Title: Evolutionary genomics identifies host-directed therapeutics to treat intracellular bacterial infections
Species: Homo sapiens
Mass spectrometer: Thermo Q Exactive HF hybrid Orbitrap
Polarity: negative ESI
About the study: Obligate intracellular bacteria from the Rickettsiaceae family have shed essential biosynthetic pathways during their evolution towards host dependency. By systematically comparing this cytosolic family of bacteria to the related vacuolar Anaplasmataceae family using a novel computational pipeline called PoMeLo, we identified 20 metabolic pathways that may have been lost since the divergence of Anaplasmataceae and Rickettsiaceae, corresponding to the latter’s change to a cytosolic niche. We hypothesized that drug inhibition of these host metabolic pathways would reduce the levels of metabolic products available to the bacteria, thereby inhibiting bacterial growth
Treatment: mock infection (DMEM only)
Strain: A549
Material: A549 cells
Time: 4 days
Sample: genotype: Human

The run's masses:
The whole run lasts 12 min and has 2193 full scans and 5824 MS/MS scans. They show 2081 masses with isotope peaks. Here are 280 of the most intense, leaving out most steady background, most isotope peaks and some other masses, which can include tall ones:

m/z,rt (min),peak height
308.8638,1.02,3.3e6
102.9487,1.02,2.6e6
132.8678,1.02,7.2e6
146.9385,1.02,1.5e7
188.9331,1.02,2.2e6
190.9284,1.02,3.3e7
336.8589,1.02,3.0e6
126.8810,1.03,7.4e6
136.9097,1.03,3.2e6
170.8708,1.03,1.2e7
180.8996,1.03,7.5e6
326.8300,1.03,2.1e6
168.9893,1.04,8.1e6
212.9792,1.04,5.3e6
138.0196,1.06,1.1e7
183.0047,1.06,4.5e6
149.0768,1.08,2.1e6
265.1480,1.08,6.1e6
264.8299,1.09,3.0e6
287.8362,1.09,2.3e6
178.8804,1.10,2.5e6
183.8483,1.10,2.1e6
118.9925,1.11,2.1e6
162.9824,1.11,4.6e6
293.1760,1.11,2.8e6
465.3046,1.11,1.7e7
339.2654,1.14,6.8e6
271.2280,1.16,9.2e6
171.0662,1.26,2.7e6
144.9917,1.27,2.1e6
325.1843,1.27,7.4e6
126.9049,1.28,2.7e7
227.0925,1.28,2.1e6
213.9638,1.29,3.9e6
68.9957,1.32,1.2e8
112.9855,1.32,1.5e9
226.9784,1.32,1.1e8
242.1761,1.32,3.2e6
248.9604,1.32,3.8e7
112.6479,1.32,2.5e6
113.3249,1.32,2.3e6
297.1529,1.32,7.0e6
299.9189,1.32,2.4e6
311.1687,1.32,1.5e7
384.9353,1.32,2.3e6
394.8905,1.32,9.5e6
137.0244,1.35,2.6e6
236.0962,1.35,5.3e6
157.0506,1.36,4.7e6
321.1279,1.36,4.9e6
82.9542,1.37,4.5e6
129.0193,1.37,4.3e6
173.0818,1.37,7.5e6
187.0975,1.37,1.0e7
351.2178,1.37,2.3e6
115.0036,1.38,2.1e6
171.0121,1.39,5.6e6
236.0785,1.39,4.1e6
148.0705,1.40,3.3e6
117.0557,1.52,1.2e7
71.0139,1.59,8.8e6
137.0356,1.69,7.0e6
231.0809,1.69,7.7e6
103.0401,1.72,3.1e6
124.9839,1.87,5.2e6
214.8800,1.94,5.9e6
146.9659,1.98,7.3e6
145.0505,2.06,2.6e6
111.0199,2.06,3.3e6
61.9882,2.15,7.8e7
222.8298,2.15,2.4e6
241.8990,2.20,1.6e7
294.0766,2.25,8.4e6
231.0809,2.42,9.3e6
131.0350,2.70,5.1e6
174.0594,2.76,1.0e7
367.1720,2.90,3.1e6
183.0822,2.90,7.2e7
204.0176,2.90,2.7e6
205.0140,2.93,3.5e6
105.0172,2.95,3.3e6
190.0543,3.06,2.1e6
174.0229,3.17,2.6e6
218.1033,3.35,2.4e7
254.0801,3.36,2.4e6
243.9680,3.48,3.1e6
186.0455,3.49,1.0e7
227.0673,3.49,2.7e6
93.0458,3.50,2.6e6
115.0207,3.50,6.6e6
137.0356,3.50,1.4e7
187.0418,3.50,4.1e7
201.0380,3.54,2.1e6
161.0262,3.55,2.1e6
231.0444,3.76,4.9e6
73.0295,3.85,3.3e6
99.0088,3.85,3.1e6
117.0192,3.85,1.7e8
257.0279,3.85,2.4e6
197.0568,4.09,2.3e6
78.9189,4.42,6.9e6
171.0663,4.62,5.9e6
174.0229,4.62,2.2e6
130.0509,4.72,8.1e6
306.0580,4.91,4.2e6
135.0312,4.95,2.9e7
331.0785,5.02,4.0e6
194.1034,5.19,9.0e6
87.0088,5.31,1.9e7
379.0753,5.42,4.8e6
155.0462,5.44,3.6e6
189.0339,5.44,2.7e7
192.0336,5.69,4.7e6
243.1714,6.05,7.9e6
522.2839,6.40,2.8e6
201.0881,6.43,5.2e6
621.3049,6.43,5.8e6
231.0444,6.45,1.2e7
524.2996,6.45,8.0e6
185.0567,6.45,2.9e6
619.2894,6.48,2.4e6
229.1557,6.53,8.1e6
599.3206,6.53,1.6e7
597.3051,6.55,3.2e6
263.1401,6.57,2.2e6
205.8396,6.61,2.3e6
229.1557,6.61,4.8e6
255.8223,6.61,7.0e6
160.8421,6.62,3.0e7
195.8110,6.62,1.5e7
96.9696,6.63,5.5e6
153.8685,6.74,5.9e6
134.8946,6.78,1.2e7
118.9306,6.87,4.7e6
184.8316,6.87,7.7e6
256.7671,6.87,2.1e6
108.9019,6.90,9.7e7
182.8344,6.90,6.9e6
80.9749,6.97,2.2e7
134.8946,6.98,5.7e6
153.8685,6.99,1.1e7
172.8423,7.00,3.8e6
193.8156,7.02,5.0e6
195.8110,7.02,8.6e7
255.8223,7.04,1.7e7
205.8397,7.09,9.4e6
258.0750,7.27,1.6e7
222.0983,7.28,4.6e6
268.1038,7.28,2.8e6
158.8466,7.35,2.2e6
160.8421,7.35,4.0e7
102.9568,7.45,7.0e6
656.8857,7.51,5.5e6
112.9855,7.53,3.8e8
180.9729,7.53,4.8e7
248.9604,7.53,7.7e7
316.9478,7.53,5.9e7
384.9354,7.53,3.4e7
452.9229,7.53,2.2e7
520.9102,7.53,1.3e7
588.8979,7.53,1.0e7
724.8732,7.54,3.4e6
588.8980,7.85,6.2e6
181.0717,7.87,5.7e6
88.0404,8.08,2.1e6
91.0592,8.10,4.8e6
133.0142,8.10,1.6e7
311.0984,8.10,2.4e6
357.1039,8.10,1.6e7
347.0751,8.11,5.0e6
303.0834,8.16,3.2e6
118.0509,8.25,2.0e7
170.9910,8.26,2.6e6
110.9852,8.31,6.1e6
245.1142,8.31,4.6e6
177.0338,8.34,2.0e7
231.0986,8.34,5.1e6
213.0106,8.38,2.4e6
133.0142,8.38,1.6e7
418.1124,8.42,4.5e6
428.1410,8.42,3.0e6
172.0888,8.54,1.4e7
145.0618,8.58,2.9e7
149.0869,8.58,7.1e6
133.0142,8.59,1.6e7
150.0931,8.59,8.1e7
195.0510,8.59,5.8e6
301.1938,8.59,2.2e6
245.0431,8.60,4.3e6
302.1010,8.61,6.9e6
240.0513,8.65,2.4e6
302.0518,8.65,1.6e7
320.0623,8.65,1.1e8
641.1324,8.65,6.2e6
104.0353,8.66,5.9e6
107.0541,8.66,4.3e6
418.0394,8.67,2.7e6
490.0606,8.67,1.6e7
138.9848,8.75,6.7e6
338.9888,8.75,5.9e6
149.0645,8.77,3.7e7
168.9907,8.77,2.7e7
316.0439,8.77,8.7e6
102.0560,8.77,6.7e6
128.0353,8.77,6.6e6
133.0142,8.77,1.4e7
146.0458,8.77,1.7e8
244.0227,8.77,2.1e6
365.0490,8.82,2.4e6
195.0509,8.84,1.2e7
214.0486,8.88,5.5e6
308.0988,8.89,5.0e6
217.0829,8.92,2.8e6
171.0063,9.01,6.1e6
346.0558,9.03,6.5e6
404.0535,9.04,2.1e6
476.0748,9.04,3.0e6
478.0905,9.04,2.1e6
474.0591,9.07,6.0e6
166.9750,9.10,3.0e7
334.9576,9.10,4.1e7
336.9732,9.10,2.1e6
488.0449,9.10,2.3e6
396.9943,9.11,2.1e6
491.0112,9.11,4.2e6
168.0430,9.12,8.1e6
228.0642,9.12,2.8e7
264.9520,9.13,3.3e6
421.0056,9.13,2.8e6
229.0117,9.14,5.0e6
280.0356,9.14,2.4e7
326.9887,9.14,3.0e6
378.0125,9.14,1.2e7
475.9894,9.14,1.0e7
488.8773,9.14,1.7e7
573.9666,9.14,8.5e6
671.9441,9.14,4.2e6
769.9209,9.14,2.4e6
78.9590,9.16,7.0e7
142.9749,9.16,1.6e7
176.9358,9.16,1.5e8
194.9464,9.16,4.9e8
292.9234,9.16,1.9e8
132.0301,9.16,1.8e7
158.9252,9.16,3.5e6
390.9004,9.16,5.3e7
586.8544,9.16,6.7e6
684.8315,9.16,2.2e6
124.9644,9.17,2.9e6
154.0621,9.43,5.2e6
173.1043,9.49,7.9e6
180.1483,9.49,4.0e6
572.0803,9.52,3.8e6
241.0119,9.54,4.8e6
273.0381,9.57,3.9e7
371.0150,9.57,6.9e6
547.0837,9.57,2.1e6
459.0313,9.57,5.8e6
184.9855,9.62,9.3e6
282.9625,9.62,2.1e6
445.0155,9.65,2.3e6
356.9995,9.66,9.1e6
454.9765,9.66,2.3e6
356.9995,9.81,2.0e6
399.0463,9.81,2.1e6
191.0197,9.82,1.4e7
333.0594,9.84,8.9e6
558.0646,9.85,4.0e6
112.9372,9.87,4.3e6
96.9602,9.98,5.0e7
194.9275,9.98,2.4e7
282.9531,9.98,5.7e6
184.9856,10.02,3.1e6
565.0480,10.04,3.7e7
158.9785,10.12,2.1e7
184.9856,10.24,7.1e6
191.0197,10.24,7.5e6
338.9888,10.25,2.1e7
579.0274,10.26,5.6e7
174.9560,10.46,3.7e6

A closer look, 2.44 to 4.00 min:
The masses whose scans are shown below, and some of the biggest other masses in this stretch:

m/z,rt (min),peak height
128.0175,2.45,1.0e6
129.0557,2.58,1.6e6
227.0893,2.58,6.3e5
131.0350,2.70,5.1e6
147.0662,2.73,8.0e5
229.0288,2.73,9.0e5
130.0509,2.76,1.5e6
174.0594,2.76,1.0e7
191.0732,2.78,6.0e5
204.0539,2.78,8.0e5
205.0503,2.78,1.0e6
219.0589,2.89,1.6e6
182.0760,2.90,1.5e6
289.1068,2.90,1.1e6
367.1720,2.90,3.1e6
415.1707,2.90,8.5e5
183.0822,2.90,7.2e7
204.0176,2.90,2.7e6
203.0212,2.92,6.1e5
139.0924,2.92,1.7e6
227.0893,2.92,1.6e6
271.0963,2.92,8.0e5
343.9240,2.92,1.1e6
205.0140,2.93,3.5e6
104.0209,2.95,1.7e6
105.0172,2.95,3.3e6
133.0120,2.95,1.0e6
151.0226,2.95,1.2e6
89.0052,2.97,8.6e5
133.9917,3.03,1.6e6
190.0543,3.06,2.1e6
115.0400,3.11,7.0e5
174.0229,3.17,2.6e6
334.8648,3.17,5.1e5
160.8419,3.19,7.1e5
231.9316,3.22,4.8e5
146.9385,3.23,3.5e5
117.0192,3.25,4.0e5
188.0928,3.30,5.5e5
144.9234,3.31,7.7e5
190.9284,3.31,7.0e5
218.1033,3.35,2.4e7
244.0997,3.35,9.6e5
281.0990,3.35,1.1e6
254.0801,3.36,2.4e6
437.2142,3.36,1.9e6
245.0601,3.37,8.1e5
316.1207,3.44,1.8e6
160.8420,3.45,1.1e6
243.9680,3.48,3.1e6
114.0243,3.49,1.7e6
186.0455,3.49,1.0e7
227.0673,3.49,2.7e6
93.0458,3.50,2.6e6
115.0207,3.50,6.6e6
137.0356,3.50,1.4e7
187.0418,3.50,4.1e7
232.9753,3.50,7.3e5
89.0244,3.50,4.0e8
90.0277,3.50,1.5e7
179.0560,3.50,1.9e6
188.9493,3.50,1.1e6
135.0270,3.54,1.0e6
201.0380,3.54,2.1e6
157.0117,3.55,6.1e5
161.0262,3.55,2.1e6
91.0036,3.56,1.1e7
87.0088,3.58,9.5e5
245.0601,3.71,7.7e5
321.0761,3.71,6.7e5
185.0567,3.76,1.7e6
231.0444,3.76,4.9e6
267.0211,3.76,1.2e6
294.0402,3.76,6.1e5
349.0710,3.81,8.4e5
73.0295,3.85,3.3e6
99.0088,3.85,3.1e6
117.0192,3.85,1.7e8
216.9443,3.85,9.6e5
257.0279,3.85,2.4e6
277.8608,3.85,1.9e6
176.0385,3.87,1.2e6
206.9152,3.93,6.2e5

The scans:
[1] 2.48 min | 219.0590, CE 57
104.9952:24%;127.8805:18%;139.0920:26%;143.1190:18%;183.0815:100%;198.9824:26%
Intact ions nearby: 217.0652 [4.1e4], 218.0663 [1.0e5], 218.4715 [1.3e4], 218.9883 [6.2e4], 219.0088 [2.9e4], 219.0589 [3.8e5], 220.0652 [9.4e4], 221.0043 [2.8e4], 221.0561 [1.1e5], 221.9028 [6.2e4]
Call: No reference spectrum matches. Formula: undetermined. Mass differences fit HCl to 183.0815, HPO3 to 139.0920.

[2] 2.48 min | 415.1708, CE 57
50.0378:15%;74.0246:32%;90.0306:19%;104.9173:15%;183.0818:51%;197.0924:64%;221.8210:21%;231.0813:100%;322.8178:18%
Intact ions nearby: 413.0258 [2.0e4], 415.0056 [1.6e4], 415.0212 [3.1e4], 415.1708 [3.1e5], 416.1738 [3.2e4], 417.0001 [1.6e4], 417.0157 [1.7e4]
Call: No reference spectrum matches. Formula: undetermined.

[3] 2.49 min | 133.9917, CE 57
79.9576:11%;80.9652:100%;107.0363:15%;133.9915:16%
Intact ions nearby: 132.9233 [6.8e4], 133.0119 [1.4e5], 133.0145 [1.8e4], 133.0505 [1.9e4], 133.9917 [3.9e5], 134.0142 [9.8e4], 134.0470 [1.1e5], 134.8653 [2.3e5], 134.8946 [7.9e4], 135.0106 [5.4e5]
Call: [M-H]- of C3H5NO3S, probably 2-cyanoethanesulfonic acid, N#CCCS(=O)(=O)O. Confidence 0.78.
Fragment ions:
- 80.9652 HO3S- loss of C3H3N
- 133.9915 precursor
Chance of each structure for C3H5NO3S [M-H]-:
- 2-cyanoethanesulfonic acid, N#CCCS(=O)(=O)O: 0.78
- something else: 0.22

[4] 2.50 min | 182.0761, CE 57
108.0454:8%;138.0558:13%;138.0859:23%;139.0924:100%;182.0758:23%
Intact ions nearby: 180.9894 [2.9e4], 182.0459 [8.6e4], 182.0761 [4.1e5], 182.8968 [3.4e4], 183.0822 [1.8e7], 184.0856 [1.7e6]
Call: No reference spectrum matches. Formula: undetermined. Mass differences fit CO2 to 138.0859.

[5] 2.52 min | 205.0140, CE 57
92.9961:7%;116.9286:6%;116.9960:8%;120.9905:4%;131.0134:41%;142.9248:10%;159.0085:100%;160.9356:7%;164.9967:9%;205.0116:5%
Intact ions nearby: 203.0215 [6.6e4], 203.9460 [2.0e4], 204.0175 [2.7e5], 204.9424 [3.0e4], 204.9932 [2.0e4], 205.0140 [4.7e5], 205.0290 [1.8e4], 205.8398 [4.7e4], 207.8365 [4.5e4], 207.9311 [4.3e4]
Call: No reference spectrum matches. Formula: undetermined. Mass differences fit CH2O2 to 159.0085, C2H2O3 to 131.0134.

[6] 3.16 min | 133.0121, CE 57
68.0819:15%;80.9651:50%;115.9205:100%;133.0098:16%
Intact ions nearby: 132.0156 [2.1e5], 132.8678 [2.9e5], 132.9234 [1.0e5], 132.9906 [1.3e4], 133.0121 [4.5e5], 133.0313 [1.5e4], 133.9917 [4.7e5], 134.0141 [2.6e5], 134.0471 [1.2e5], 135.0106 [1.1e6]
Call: Likely inorganic or metal-containing ion. A better scan would help confirm this. Confidence 0.78. The spectrum may be mixed.

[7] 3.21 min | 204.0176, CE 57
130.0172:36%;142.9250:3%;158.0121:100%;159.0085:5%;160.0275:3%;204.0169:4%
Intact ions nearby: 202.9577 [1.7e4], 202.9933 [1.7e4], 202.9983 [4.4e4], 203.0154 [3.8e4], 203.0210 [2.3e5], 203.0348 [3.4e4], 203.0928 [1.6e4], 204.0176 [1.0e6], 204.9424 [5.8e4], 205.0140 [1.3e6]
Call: Likely metal adduct ion. Confidence 0.64.

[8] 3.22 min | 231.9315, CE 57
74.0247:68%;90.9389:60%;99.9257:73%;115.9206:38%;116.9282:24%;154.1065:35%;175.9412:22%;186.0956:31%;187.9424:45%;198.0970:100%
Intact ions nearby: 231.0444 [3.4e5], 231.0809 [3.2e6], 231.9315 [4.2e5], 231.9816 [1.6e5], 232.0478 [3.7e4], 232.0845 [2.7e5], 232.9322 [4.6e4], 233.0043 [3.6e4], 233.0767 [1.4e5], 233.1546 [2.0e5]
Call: Likely inorganic or metal-containing ion. Confidence 0.80. The spectrum may be mixed.

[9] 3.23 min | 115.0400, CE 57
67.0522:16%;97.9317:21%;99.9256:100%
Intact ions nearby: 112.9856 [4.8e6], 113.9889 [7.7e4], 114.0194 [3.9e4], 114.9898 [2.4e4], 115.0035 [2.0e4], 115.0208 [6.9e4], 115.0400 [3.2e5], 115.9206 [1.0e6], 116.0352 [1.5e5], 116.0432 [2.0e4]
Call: Ion formula C5H7O3-; adduct and structure open. A better scan would help confirm this. Some main peaks are unassigned, so the spectrum may be mixed.

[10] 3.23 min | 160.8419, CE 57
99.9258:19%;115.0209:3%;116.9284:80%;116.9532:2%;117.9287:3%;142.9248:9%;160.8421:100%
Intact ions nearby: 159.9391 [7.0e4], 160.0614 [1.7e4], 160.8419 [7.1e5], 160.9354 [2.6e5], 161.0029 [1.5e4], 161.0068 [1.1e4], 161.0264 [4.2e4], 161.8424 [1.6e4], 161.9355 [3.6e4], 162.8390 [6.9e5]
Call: Likely inorganic or metal-containing ion. A better scan would help confirm this. Confidence 0.78.

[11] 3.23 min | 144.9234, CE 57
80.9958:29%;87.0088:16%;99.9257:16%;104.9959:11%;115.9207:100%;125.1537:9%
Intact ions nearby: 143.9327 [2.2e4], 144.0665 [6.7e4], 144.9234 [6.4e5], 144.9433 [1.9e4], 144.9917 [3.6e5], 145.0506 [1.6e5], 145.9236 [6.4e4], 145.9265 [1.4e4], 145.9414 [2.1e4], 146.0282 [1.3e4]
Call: Probably not a sample metabolite as such: iron adduct ion, FeC2HO4-. A better scan would help confirm this. Confidence 0.94.

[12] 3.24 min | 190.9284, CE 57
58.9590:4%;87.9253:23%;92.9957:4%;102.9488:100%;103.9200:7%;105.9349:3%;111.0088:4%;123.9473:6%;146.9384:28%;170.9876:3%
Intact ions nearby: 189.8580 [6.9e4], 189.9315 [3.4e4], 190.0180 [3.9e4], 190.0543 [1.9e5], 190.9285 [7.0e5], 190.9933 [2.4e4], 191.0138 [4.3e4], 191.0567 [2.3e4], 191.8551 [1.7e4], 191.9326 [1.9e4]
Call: Likely inorganic or metal-containing ion. Confidence 0.80.

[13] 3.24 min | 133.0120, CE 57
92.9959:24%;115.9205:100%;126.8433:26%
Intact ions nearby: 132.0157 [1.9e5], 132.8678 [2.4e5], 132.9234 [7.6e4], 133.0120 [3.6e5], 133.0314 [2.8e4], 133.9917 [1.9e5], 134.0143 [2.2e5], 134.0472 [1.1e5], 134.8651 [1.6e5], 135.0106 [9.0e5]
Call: Likely inorganic or metal-containing ion. A better scan would help confirm this. Confidence 0.78.

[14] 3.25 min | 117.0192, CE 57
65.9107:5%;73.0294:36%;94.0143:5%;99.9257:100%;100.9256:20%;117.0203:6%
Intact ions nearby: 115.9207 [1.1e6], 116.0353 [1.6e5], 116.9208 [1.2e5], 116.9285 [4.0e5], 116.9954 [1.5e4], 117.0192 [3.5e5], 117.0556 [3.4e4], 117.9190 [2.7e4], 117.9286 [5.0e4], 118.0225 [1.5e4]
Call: Ion formula probably C4H5O4-. A better scan would help confirm this. The spectrum may be mixed.

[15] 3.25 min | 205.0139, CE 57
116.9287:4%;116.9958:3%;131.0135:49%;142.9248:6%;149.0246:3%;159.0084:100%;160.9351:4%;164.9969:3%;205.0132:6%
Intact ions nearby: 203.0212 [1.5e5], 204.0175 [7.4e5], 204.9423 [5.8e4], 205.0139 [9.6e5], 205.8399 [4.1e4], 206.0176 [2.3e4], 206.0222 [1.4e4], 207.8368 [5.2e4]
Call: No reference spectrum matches. Formula: undetermined. Mass differences fit CH2O2 to 159.0084, C2H2O3 to 131.0135.

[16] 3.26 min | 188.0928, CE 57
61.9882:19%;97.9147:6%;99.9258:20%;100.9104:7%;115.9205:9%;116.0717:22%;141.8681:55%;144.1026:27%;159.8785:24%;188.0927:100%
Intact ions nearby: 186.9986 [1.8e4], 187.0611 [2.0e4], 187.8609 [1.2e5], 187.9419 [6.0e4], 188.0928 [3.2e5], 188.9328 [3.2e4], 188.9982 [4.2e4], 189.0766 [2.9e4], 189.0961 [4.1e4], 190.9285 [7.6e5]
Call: Ion formula C8H14NO4-; adduct and structure open.

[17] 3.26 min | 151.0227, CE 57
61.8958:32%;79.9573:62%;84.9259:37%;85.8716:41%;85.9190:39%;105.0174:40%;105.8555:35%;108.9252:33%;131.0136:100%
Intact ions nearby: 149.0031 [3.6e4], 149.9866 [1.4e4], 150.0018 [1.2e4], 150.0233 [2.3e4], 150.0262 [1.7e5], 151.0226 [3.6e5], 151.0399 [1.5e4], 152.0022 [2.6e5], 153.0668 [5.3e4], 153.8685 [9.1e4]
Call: Likely inorganic or metal-containing ion. Confidence 0.65.

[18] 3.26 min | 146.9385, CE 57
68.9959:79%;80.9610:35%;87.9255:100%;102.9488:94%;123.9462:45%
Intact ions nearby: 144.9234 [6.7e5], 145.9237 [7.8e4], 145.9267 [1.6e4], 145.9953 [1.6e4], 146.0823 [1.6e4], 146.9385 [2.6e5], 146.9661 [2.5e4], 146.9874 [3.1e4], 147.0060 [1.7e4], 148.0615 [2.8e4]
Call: Probably not a sample metabolite as such: iron adduct ion, FeC2H3O4-. Confidence 0.96.

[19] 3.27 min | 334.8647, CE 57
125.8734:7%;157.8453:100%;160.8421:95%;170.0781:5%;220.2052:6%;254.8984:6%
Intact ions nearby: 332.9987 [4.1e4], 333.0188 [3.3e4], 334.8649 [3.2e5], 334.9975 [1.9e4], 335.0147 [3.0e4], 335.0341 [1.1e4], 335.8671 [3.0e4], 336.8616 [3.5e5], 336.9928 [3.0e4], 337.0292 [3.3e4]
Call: Likely inorganic or metal-containing ion. Confidence 0.80.

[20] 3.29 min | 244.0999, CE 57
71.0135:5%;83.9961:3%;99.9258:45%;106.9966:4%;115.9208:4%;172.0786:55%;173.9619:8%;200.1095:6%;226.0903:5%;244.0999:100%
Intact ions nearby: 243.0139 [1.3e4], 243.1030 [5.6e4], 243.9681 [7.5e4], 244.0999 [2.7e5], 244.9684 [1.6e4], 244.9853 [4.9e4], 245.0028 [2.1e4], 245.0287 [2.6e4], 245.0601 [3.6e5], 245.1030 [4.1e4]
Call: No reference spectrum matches. Formula: undetermined. Mass differences fit CO2 to 200.1095.

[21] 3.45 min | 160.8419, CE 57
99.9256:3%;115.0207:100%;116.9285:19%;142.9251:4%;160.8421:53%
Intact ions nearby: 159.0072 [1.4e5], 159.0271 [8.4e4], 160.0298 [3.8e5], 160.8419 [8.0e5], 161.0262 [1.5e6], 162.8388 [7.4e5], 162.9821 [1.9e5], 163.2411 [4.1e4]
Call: Likely inorganic or metal-containing ion. Confidence 0.80. The spectrum may be mixed.

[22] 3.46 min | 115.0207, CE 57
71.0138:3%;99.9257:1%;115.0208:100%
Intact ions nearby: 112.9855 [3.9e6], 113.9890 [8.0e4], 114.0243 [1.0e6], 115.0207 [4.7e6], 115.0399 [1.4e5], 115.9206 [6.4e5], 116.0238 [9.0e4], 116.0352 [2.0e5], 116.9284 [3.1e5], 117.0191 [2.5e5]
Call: Likely inorganic or metal-containing ion. A better scan would help confirm this. Confidence 0.78.

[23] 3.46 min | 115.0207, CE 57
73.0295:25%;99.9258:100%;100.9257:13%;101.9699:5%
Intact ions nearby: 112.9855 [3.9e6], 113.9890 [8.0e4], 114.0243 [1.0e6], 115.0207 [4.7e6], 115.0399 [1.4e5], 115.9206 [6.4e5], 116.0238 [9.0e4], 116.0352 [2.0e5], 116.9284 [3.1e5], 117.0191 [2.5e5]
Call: Likely inorganic or metal-containing ion. A better scan would help confirm this. Confidence 0.78.

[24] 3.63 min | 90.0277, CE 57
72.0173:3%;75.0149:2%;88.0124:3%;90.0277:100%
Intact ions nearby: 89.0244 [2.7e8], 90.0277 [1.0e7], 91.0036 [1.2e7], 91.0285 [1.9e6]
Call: Ion formula C3H5O3-; adduct and structure open. The selected precursor is its M+1 isotope peak.

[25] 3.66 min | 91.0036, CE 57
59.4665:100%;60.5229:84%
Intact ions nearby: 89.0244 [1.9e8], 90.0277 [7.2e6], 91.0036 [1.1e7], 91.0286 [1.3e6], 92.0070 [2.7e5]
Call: Ion formula probably C2H3O4-. A better scan would help confirm this.

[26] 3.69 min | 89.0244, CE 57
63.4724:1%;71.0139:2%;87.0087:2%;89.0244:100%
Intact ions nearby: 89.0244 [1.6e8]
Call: Ion formula C3H5O3-; adduct and structure open. A better scan would help confirm this.

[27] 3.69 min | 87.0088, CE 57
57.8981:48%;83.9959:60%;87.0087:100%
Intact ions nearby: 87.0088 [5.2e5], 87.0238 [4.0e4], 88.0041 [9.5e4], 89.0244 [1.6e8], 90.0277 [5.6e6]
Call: Ion formula C3H3O3-; adduct and structure open. A better scan would help confirm this. Some main peaks are unassigned, so the spectrum may be mixed.

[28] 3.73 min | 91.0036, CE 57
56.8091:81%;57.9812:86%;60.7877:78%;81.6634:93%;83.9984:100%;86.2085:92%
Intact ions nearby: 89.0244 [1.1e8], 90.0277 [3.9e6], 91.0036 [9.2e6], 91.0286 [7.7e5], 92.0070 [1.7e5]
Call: Ion formula probably C2H3O4-. A better scan would help confirm this. Some main peaks are unassigned, so the spectrum may be mixed.

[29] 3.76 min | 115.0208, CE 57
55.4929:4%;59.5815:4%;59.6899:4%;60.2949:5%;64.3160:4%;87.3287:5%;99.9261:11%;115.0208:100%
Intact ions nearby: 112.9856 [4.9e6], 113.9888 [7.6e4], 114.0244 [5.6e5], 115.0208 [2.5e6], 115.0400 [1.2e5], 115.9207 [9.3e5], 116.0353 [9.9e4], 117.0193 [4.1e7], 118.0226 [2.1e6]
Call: Likely inorganic or metal-containing ion. A better scan would help confirm this. Confidence 0.78.

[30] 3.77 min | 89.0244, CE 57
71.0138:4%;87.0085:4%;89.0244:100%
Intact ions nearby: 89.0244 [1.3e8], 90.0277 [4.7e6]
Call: Ion formula C3H5O3-; adduct and structure open. A better scan would help confirm this.

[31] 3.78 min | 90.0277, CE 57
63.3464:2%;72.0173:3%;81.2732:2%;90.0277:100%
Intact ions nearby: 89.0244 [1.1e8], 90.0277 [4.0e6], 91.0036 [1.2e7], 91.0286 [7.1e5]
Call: Ion formula probably C3H5O3-. The selected precursor is its M+1 isotope peak.

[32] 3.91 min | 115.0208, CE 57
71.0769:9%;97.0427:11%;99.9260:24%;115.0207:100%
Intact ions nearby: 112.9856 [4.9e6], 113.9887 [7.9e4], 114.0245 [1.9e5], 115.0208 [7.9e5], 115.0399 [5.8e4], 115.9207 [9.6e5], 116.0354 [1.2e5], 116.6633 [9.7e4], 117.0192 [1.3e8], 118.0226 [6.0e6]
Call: Likely inorganic or metal-containing ion. A better scan would help confirm this. Confidence 0.78.

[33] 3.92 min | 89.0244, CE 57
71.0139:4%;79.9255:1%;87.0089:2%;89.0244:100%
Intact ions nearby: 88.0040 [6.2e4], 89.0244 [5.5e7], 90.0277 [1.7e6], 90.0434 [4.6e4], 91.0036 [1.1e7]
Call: Likely formula C3H6O3 ([M-H]-, ion C3H5O3-). A better scan would help confirm this. Confidence 0.82.
Fragment ions:
- 71.0139 C3H3O2- loss of H2O
- 89.0244 precursor
Chance of each structure for C3H6O3 [M-H]-:
- Dihydroxyacetone, O=C(CO)CO: 0.29
- prop-2-ene-1,1,2-triol, C=C(O)C(O)O: 0.08
- 1,1-dihydroxypropan-2-one, CC(=O)C(O)O: 0.08
- Lactic acid, CC(O)C(=O)O: 0.07
- Methoxyacetic acid, COCC(=O)O: 0.03
- something else: 0.45

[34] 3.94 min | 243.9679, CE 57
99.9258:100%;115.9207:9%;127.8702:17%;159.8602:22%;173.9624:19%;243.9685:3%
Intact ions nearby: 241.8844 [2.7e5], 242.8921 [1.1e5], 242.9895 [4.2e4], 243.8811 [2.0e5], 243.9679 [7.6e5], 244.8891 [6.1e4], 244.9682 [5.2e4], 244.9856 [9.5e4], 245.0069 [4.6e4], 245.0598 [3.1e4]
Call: Likely inorganic or metal-containing ion. Confidence 0.80.

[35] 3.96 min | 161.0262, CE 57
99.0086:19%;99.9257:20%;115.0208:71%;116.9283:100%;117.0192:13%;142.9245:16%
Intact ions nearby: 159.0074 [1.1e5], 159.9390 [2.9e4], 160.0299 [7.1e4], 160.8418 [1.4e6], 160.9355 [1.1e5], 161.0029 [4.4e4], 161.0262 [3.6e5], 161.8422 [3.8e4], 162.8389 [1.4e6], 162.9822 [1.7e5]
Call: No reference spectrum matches. Formula: undetermined. Mass differences fit CH2O2 to 115.0208. The spectrum may be mixed.

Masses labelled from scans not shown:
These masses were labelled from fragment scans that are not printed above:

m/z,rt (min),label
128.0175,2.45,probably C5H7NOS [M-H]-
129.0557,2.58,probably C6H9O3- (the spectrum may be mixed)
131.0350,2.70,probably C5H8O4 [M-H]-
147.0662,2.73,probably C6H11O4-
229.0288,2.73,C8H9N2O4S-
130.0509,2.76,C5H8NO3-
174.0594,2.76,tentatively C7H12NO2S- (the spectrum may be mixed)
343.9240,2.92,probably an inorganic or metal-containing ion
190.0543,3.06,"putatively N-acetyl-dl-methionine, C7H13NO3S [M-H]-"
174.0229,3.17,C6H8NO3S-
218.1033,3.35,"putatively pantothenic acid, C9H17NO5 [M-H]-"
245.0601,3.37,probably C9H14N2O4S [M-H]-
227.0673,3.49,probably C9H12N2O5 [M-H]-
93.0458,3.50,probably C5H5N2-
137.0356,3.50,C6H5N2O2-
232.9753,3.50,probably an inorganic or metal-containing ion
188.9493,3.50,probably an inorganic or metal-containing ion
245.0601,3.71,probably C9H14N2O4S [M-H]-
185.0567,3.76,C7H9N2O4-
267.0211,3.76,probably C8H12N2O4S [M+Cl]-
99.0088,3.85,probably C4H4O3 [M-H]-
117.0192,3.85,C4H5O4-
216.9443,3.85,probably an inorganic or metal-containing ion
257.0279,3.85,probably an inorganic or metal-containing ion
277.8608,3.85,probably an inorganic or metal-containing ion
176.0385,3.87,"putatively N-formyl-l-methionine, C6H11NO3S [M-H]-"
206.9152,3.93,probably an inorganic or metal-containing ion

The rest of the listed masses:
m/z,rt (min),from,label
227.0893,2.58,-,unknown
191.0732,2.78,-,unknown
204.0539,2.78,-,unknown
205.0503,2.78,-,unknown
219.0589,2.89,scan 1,unknown
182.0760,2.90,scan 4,unknown
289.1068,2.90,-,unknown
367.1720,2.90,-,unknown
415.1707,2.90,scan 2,unknown
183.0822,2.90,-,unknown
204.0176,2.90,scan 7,probably a metal adduct ion
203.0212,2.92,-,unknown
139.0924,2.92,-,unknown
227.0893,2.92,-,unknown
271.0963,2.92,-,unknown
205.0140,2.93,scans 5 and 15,unknown
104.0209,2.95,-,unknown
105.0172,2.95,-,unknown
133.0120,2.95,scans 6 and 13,probably an inorganic or metal-containing ion
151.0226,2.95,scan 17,probably an inorganic or metal-containing ion
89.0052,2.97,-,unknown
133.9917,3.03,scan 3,"likely 2-cyanoethanesulfonic acid, C3H5NO3S [M-H]-"
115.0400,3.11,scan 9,probably C5H7O3- (the spectrum may be mixed)
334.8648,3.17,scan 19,probably an inorganic or metal-containing ion
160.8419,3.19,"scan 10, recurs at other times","probably an inorganic or metal-containing ion (perhaps background, or a peak's tail)"
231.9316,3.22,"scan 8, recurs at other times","probably an inorganic or metal-containing ion (perhaps background, or a peak's tail)"
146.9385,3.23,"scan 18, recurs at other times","probably an iron adduct ion (perhaps background, or a peak's tail)"
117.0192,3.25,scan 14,tentatively C4H5O4- (the spectrum may be mixed)
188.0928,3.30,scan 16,probably C8H14NO4-
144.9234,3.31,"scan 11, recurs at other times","probably an iron adduct ion (perhaps background, or a peak's tail)"
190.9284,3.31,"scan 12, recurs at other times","probably an inorganic or metal-containing ion (perhaps background, or a peak's tail)"
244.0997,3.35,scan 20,unknown
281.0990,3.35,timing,probably [M+NO3]- of the molecule that gives 218.1033 (putatively pantothenic acid)
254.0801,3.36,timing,probably [M+Cl]- of the molecule that gives 218.1033 (putatively pantothenic acid)
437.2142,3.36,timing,probably [2M-H]- of the molecule that gives 218.1033 (putatively pantothenic acid)
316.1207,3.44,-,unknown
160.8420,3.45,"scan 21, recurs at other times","probably an inorganic or metal-containing ion (perhaps background, or a peak's tail)"
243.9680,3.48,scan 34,probably an inorganic or metal-containing ion
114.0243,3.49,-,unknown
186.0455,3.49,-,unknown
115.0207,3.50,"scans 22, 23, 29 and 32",probably an inorganic or metal-containing ion
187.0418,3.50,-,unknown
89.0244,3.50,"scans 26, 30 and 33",probably C3H6O3 [M-H]-
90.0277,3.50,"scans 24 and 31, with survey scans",probably an isotope peak of 89.0244
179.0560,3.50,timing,probably [2M-H]- of the molecule that gives 89.0244 (C3H6O3)
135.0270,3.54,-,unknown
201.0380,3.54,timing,probably [2M+Na-2H]- of the molecule that gives 89.0244 (C3H6O3)
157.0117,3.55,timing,probably [M-H+HCOONa]- of the molecule that gives 89.0244 (C3H6O3)
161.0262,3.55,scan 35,unknown
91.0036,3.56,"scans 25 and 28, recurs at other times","tentatively C2H3O4- (perhaps background, or a peak's tail)"
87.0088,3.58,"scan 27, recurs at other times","probably C3H3O3- (the spectrum may be mixed) (perhaps background, or a peak's tail)"
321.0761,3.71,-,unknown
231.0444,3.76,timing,probably [M-H]- of the molecule that gives 267.0211 (C8H12N2O4S)
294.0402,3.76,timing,probably [M+NO3]- of the molecule that gives 267.0211 (C8H12N2O4S)
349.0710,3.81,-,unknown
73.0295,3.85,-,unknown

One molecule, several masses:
- At 3.35 min, 4 masses probably come from one molecule, putatively pantothenic acid (C9H17NO5): 218.1033 [M-H]-, 254.0801 [M+Cl]-, 281.0990 [M+NO3]- and 437.2142 [2M-H]-.
- At 3.50 min, 4 masses probably come from one molecule, C3H6O3: 89.0244 [M-H]-, 157.0117 [M-H+HCOONa]-, 179.0560 [2M-H]- and 201.0380 [2M+Na-2H]-.
- At 3.76 min, 3 masses probably come from one molecule, C8H12N2O4S: 267.0211 [M+Cl]-, 231.0444 [M-H]- and 294.0402 [M+NO3]-.